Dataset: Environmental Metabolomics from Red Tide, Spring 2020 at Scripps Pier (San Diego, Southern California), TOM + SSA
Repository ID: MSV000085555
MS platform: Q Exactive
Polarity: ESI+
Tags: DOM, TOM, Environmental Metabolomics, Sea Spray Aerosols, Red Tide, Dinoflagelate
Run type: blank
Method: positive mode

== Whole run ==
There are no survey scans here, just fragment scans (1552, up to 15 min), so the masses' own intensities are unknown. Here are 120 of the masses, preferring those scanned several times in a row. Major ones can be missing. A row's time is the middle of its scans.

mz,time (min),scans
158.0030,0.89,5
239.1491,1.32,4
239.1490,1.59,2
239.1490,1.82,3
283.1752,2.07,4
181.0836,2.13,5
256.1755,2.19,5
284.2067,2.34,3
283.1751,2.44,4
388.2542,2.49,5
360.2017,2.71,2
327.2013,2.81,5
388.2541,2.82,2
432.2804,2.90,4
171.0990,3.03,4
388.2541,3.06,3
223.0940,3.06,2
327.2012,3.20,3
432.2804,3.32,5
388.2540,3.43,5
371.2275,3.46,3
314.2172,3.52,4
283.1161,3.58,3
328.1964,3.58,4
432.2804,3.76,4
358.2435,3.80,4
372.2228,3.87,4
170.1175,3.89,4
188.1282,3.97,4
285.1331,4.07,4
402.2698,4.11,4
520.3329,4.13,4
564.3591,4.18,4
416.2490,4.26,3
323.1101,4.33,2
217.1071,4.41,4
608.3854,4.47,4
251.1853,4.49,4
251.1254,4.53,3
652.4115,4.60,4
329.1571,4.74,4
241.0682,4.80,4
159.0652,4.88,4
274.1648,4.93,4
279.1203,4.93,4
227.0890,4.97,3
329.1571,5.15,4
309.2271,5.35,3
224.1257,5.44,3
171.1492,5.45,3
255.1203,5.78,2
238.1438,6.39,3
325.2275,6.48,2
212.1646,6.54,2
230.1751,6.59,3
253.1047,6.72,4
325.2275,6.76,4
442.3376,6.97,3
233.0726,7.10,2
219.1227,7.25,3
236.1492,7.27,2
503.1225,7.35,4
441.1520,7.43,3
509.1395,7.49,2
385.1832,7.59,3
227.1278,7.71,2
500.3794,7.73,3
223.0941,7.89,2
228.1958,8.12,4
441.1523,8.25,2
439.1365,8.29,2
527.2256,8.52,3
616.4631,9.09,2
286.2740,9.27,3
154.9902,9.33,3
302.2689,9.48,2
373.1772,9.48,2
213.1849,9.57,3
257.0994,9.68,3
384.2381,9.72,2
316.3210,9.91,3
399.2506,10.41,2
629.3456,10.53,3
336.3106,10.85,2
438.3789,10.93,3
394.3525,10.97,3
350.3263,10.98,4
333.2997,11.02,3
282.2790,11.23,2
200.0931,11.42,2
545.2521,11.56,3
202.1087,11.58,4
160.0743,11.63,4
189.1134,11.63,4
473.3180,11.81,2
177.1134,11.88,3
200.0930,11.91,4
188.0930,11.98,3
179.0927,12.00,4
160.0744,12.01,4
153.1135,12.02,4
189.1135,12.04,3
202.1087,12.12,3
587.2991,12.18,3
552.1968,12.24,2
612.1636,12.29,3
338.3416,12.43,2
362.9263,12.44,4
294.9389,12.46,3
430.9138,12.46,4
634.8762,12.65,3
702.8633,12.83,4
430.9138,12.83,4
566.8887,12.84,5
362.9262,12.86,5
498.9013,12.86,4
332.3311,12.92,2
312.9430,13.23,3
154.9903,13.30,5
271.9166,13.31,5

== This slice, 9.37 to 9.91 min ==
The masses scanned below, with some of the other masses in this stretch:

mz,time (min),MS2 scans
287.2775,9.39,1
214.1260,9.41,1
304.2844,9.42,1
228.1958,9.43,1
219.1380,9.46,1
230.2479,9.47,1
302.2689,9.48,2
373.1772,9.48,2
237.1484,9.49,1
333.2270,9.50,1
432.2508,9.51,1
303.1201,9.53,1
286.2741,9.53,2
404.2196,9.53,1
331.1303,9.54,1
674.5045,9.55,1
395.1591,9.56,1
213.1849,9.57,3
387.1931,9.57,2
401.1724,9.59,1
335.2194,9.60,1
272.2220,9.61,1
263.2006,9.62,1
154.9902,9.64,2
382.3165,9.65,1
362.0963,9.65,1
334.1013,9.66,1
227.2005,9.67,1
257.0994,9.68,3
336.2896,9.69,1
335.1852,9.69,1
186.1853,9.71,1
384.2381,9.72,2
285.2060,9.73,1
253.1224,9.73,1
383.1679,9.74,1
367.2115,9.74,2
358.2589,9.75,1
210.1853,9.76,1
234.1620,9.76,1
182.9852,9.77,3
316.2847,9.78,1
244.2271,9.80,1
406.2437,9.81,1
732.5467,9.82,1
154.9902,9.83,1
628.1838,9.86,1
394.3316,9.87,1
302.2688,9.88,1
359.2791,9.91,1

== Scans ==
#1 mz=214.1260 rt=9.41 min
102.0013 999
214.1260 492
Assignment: Best structure, with high confidence: Octhilinone, CCCCCCCCn1sccc1=O (C11H19NOS, [M+H]+).
Candidates for C11H19NOS [M+H]+, with the chance of each:
- Octhilinone, CCCCCCCCn1sccc1=O (93%)
- 2-octoxy-1,3-thiazole, CCCCCCCCOc1nccs1 (3%)
- not listed (4%)
Fragment ions:
- 102.0013 C3H4NOS+
- 214.1260 C11H20NOS+ precursor

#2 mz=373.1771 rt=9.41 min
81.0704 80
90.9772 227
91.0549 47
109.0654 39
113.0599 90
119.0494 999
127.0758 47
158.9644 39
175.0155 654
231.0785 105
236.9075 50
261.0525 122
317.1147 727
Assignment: Likely formula C20H30O4 ([M+K]+, ion C20H30KO4+). This ion alone may not settle the call.
Fragment ions:
- 81.0704 C6H9+
- 91.0549 C7H7+
- 113.0599 C6H9O2+
- 119.0494 C8H7O+
- 127.0758 C7H11O2+
- 175.0155 C8H8KO2+
- 231.0785 C12H16KO2+
- 261.0525 C12H14KO4+

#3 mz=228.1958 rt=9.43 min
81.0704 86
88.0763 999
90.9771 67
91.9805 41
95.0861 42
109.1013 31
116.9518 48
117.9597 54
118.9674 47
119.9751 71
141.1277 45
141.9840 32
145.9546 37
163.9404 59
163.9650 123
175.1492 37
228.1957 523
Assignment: Tentatively 13-aminotridec-8-enoic acid, NCCCCC=CCCCCCCC(=O)O or a related isomer (C13H25NO2, [M+H]+). Likely class: Fatty Acyls. This scan alone may not settle the call.
Fragment ions:
- 81.0704 C6H9+
- 88.0763 C4H10NO+
- 95.0861 C7H11+
- 141.1277 C9H17O+ loss of C4H9NO
- 228.1957 C13H26NO2+ precursor

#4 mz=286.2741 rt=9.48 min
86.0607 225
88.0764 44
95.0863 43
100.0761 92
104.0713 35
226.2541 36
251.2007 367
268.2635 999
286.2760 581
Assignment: The ion is C17H36NO2+.
Fragment ions:
- 86.0607 C4H8NO+
- 88.0764 C4H10NO+
- 95.0863 C7H11+
- 100.0761 C5H10NO+
- 268.2635 C17H34NO+ loss of H2O
- 286.2760 C17H36NO2+ precursor

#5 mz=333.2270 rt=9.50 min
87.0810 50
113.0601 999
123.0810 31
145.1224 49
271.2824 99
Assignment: Likely formula C17H32O6 ([M+H]+, ion C17H33O6+).
Candidates for C17H32O6 [M+H]+, with the chance of each:
- C=CC(=O)OC(C)COC(C)COC(C)COC(C)COCC (9%)
- C=CC(=O)OCCCOCCCOCCCOCCCOCC (in silico) (3%)
- not listed (88%)
Fragment ions:
- 87.0810 C5H11O+
- 113.0601 C6H9O2+
- 145.1224 C8H17O2+

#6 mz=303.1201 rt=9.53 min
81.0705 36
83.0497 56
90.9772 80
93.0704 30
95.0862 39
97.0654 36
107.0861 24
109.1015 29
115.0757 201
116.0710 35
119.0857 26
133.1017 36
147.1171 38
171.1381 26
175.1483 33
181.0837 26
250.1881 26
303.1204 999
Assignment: Ion formula probably C15H20NaO5+.
Fragment ions:
- 81.0705 C6H9+
- 83.0497 C5H7O+
- 93.0704 C7H9+
- 95.0862 C7H11+
- 97.0654 C6H9O+
- 107.0861 C8H11+
- 109.1015 C8H13+
- 115.0757 C6H11O2+
- 119.0857 C9H11+
- 133.1017 C10H13+
- 147.1171 C11H15+
- 175.1483 C13H19+
- 181.0837 C8H14NaO3+
- 303.1204 C15H20NaO5+ precursor

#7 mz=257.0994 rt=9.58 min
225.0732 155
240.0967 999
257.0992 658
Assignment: Likely formula C16H16OS ([M+H]+, ion C16H17OS+).
Candidates for C16H16OS [M+H]+, with the chance of each:
- 3-ethyl-8-methyl-6H-benzo[c]thiochromene 5-oxide, CCc1ccc2c(c1)S(=O)Cc1cc(C)ccc1-2 (4%)
- 2,9,9-trimethylthioxanthene 10-oxide, Cc1ccc2c(c1)C(C)(C)c1ccccc1S2=O (3%)
- CCc1ccc2c(c1)S(=O)c1cc(CC)ccc1-2 (in silico) (3%)
- not listed (90%)
Fragment ions:
- 225.0732 C15H13S+ loss of CH4O
- 240.0967 C16H16S+•
- 257.0992 C16H17OS+ precursor

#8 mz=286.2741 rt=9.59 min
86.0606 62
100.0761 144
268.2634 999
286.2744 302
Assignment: Likely formula C17H35NO2 ([M+H]+, ion C17H36NO2+).
Fragment ions:
- 86.0606 C4H8NO+
- 100.0761 C5H10NO+
- 268.2634 C17H34NO+ loss of H2O
- 286.2744 C17H36NO2+ precursor

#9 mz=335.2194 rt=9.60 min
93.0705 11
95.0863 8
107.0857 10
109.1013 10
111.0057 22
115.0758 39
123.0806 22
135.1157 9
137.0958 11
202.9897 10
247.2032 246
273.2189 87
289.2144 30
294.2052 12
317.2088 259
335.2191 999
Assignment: Likely formula C18H32O4 ([M+Na]+, ion C18H32NaO4+).
Fragment ions:
- 93.0705 C7H9+
- 111.0057 C3H4NaO3+
- 115.0758 C6H11O2+
- 123.0806 C8H11O+
- 137.0958 C9H13O+
- 247.2032 C15H28NaO+ loss of C3H4O3
- 273.2189 C17H30NaO+ loss of CH2O3
- 289.2144 C17H30NaO2+ loss of CH2O2
- 317.2088 C18H30NaO3+ loss of H2O
- 335.2191 C18H32NaO4+ precursor

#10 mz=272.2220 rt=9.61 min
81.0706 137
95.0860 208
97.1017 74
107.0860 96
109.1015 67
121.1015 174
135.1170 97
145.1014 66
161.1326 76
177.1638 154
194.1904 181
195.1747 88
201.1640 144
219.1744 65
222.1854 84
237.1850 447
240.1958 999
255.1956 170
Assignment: The ion is C15H30NO3+.
Fragment ions:
- 81.0706 C6H9+
- 95.0860 C7H11+
- 97.1017 C7H13+
- 107.0860 C8H11+
- 109.1015 C8H13+
- 121.1015 C9H13+
- 135.1170 C10H15+
- 145.1014 C11H13+
- 161.1326 C12H17+
- 177.1638 C13H21+
- 194.1904 C13H24N+ loss of C2H6O3
- 195.1747 C13H23O+ loss of C2H7NO2
- 201.1640 C15H21+
- 219.1744 C15H23O+ loss of 2 H2O + NH3
- 222.1854 C14H24NO+
- 237.1850 C15H25O2+ loss of H2O + NH3
- 240.1958 C14H26NO2+ loss of CH4O
- 255.1956 C15H27O3+ loss of NH3

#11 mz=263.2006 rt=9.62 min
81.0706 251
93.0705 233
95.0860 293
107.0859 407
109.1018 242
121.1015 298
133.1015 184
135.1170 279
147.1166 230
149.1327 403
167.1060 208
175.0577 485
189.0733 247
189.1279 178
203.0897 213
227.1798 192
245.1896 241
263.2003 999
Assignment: The ion is C17H27O2+.
Fragment ions:
- 81.0706 C6H9+
- 93.0705 C7H9+
- 95.0860 C7H11+
- 107.0859 C8H11+
- 109.1018 C8H13+
- 121.1015 C9H13+
- 133.1015 C10H13+
- 135.1170 C10H15+
- 147.1166 C11H15+
- 149.1327 C11H17+
- 189.1279 C13H17O+ loss of C4H10O
- 227.1798 C17H23+ loss of 2 H2O
- 263.2003 C17H27O2+ precursor

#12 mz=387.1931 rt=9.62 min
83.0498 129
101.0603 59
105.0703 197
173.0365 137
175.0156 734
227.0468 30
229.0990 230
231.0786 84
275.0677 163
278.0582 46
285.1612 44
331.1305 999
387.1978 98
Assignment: Precursor loses C4H8 to 331.1305. Fragments with one fitting formula: 105.0703 C8H9+, 101.0603 C5H9O2+, 83.0498 C5H7O+.

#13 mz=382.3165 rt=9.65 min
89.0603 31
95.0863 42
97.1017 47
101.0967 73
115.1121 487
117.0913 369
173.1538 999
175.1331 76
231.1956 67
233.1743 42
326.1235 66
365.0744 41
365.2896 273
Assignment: Likely formula C19H40O6 ([M+NH4]+, ion C19H44NO6+). Likely class: Organooxygen compounds.
Candidates for C19H40O6 [M+NH4]+, with the chance of each:
- 5,8,11,14-tetramethyl-4,7,10,13,16-pentaoxaicosan-2-ol, CCCCOCC(C)OCC(C)OCC(C)OCC(C)OCC(C)O (47%)
- CCCCOC(C)COC(C)COC(C)COC(C)COC(C)CO (11%)
- CC(C)COC(C)COC(C)COC(C)COC(C)COC(C)CO (9%)
- not listed (33%)
Fragment ions:
- 95.0863 C7H11+
- 97.1017 C7H13+
- 101.0967 C6H13O+
- 115.1121 C7H15O+
- 117.0913 C6H13O2+
- 173.1538 C10H21O2+
- 175.1331 C9H19O3+

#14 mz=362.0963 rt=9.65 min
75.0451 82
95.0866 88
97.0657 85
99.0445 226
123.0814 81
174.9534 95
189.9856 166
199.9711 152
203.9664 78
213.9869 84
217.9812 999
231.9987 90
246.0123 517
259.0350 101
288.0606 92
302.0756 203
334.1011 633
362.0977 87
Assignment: Precursor loses C2H4O2 to 302.0756. Fragments with one fitting formula: 99.0445 C5H7O2+.

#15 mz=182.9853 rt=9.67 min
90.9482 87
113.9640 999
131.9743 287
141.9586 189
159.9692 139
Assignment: Likely inorganic or metal-containing ion.

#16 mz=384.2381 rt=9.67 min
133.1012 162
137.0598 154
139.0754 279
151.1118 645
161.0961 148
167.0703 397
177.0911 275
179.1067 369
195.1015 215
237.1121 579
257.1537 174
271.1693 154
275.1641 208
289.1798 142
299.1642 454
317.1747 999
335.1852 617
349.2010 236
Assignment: Likely formula C20H30O6 ([M+NH4]+, ion C20H34NO6+).
Fragment ions:
- 133.1012 C10H13+
- 137.0598 C8H9O2+
- 139.0754 C8H11O2+
- 151.1118 C10H15O+
- 161.0961 C11H13O+
- 167.0703 C9H11O3+
- 177.0911 C11H13O2+
- 179.1067 C11H15O2+
- 195.1015 C11H15O3+
- 237.1121 C13H17O4+
- 257.1537 C17H21O2+
- 271.1693 C18H23O2+
- 275.1641 C17H23O3+
- 289.1798 C18H25O3+
- 299.1642 C19H23O3+
- 317.1747 C19H25O4+
- 349.2010 C20H29O5+ loss of H2O + NH3

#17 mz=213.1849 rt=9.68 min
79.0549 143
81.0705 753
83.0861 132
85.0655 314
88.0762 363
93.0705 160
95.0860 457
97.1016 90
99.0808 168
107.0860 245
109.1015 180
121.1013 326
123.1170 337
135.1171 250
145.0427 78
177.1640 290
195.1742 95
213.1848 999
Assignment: Likely formula C13H24O2 ([M+H]+, ion C13H25O2+).
Fragment ions:
- 79.0549 C6H7+
- 81.0705 C6H9+
- 83.0861 C6H11+
- 85.0655 C5H9O+
- 93.0705 C7H9+
- 95.0860 C7H11+
- 97.1016 C7H13+
- 99.0808 C6H11O+
- 107.0860 C8H11+
- 109.1015 C8H13+
- 123.1170 C9H15+ loss of C4H10O2
- 135.1171 C10H15+
- 177.1640 C13H21+ loss of 2 H2O
- 195.1742 C13H23O+ loss of H2O
- 213.1848 C13H25O2+ precursor

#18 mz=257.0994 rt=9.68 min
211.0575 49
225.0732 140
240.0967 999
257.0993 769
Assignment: Likely formula C16H16OS ([M+H]+, ion C16H17OS+).
Candidates for C16H16OS [M+H]+, with the chance of each:
- 3-ethyl-8-methyl-6H-benzo[c]thiochromene 5-oxide, CCc1ccc2c(c1)S(=O)Cc1cc(C)ccc1-2 (4%)
- 2,9,9-trimethylthioxanthene 10-oxide, Cc1ccc2c(c1)C(C)(C)c1ccccc1S2=O (3%)
- CCc1ccc2c(c1)S(=O)c1cc(CC)ccc1-2 (in silico) (3%)
- not listed (90%)
Fragment ions:
- 211.0575 C14H11S+ loss of C2H6O
- 225.0732 C15H13S+ loss of CH4O
- 240.0967 C16H16S+•
- 257.0993 C16H17OS+ precursor

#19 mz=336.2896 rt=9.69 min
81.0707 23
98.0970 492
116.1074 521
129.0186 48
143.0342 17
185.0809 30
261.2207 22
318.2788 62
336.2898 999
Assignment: Likely formula C21H37NO2 ([M+H]+, ion C21H38NO2+).
Fragment ions:
- 81.0707 C6H9+
- 98.0970 C6H12N+
- 116.1074 C6H14NO+
- 336.2898 C21H38NO2+ precursor

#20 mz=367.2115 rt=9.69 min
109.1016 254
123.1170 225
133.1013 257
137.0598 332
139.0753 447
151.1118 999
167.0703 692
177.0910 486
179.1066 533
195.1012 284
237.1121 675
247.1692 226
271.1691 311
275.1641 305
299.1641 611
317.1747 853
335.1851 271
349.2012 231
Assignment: Appears at about the same time as scan 16, and the two masses fit one molecule, C20H30O6, as [M+NH4]+ there and [M+H]+ here. That would make the ion C20H31O6+.
Candidates for C20H30O6 [M+H]+, with the chance of each:
- COC(=O)C(C)CCCC1(C)CCC2(O1)C(=O)C(C)=C(C)C2(O)C(C)=O (18%)
- not listed (82%)
Fragment ions:
- 109.1016 C8H13+
- 123.1170 C9H15+
- 133.1013 C10H13+
- 137.0598 C8H9O2+
- 139.0753 C8H11O2+
- 151.1118 C10H15O+
- 167.0703 C9H11O3+
- 177.0910 C11H13O2+
- 179.1066 C11H15O2+
- 195.1012 C11H15O3+
- 237.1121 C13H17O4+
- 247.1692 C16H23O2+
- 271.1691 C18H23O2+
- 275.1641 C17H23O3+ loss of C3H8O3
- 299.1641 C19H23O3+
- 349.2012 C20H29O5+ loss of H2O

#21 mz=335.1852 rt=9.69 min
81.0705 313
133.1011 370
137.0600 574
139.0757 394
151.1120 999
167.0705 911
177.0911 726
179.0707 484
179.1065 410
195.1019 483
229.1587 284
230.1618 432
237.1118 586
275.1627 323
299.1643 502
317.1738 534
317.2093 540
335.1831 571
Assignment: The ion is C19H27O5+.
Fragment ions:
- 81.0705 C6H9+
- 133.1011 C10H13+
- 137.0600 C8H9O2+
- 139.0757 C8H11O2+
- 151.1120 C10H15O+
- 167.0705 C9H11O3+
- 177.0911 C11H13O2+
- 179.0707 C10H11O3+
- 179.1065 C11H15O2+
- 195.1019 C11H15O3+
- 229.1587 C16H21O+
- 299.1643 C19H23O3+ loss of 2 H2O
- 335.1831 C19H27O5+ precursor

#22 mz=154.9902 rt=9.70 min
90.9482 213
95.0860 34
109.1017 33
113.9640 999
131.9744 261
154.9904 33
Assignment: Likely iron adduct ion: FeC4H7N2O+.

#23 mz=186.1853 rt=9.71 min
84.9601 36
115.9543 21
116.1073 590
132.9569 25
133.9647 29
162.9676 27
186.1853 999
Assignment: Likely formula C11H23NO ([M+H]+, ion C11H24NO+). This scan alone may not settle the call.
Candidates for C11H23NO [M+H]+, with the chance of each:
- undecanamide, CCCCCCCCCCC(N)=O (44%)
- not listed (56%)
Fragment ions:
- 116.1073 C6H14NO+ loss of C5H10
- 186.1853 C11H24NO+ precursor

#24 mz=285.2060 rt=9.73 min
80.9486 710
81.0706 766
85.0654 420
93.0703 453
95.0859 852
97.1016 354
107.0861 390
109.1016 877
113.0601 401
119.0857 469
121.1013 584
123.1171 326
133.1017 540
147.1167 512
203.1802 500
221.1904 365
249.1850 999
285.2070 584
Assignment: The ion is C16H29O4+.
Fragment ions:
- 81.0706 C6H9+
- 85.0654 C5H9O+
- 93.0703 C7H9+
- 95.0859 C7H11+
- 97.1016 C7H13+
- 107.0861 C8H11+
- 109.1016 C8H13+
- 113.0601 C6H9O2+
- 119.0857 C9H11+
- 121.1013 C9H13+
- 123.1171 C9H15+
- 133.1017 C10H13+
- 147.1167 C11H15+
- 203.1802 C15H23+
- 221.1904 C15H25O+ loss of CH2O2 + H2O
- 249.1850 C16H25O2+ loss of 2 H2O
- 285.2070 C16H29O4+ precursor

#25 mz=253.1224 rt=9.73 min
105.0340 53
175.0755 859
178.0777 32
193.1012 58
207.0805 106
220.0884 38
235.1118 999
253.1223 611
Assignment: Likely formula C17H16O2 ([M+H]+, ion C17H17O2+).
Fragment ions:
- 105.0340 C7H5O+
- 175.0755 C11H11O2+ loss of C6H6
- 193.1012 C15H13+ loss of C2H4O2
- 207.0805 C15H11O+ loss of C2H6O
- 235.1118 C17H15O+ loss of H2O
- 253.1223 C17H17O2+ precursor

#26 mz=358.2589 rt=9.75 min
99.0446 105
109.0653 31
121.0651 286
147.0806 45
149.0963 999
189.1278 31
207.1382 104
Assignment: Ion formula probably C19H36NO5+. This ion alone may not settle the call.
Fragment ions:
- 99.0446 C5H7O2+
- 121.0651 C8H9O+
- 147.0806 C10H11O+
- 149.0963 C10H13O+

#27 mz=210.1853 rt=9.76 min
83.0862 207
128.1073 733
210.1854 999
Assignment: Likely formula C13H23NO ([M+H]+, ion C13H24NO+).
Fragment ions:
- 83.0862 C6H11+
- 128.1073 C7H14NO+ loss of C6H10
- 210.1854 C13H24NO+ precursor

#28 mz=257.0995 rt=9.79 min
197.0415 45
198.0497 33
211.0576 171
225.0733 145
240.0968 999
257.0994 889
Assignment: Likely formula C16H16OS ([M+H]+, ion C16H17OS+).
Candidates for C16H16OS [M+H]+, with the chance of each:
- 3-ethyl-8-methyl-6H-benzo[c]thiochromene 5-oxide, CCc1ccc2c(c1)S(=O)Cc1cc(C)ccc1-2 (4%)
- 2,9,9-trimethylthioxanthene 10-oxide, Cc1ccc2c(c1)C(C)(C)c1ccccc1S2=O (3%)
- CCc1ccc2c(c1)S(=O)c1cc(CC)ccc1-2 (in silico) (3%)
- not listed (90%)
Fragment ions:
- 197.0415 C13H9S+ loss of C3H8O
- 211.0576 C14H11S+ loss of C2H6O
- 225.0733 C15H13S+ loss of CH4O
- 240.0968 C16H16S+•
- 257.0994 C16H17OS+ precursor

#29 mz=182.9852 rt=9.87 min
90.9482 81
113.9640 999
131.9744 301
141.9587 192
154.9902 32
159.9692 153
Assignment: Likely inorganic or metal-containing ion.

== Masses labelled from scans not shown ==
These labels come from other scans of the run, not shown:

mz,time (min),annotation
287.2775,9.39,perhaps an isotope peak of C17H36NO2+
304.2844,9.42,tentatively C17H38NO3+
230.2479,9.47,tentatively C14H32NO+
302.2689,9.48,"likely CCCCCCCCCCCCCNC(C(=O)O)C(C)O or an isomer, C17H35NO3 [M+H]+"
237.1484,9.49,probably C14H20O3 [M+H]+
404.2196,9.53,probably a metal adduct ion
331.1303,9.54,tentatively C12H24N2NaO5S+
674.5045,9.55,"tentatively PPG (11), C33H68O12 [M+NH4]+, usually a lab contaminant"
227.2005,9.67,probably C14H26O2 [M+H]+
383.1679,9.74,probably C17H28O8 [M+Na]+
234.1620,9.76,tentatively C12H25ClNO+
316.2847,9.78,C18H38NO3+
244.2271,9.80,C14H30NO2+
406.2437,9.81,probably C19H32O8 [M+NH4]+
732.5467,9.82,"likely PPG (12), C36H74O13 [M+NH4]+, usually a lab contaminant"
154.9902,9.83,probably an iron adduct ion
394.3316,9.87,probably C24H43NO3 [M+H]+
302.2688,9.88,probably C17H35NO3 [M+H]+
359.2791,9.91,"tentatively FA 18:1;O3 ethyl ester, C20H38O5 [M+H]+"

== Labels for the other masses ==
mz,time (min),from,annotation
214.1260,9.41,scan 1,"Octhilinone, C11H19NOS [M+H]+, usually a lab contaminant"
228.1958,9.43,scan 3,"tentatively 13-aminotridec-8-enoic acid or an isomer, C13H25NO2 [M+H]+"
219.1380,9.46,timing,probably [M+H-H2O]+ of the molecule that gives 237.1484 (C14H20O3)
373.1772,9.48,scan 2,probably C20H30O4 [M+K]+
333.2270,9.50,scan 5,probably C17H32O6 [M+H]+
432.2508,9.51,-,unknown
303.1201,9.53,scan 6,tentatively C15H20NaO5+
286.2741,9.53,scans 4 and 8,probably C17H35NO2 [M+H]+
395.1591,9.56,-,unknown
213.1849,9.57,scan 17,probably C13H24O2 [M+H]+
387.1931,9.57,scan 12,unknown
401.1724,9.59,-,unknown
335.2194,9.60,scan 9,probably C18H32O4 [M+Na]+
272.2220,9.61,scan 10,C15H30NO3+
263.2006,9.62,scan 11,C17H27O2+
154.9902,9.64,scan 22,probably an iron adduct ion
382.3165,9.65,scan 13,probably C19H40O6 [M+NH4]+
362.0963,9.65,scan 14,unknown
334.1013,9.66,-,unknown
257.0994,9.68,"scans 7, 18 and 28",probably C16H16OS [M+H]+
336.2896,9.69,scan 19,probably C21H37NO2 [M+H]+
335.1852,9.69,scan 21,C19H27O5+
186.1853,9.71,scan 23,probably C11H23NO [M+H]+
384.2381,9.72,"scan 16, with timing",probably [M+NH4]+ of the molecule that gives 367.2115 (C20H30O6)
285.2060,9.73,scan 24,C16H29O4+
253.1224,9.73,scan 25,probably C17H16O2 [M+H]+
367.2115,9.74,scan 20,probably C20H30O6 [M+H]+
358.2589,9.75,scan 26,tentatively C19H36NO5+
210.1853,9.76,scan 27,probably C13H23NO [M+H]+
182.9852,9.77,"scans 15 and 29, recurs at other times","probably an inorganic or metal-containing ion (perhaps background, or a peak's tail)"
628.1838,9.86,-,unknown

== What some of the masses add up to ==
- At 9.49 min, 2 masses probably come from one molecule, C14H20O3: 237.1484 [M+H]+ and 219.1380 [M+H-H2O]+.
- At 9.74 min, 2 masses probably come from one molecule, C20H30O6: 367.2115 [M+H]+ and 384.2381 [M+NH4]+.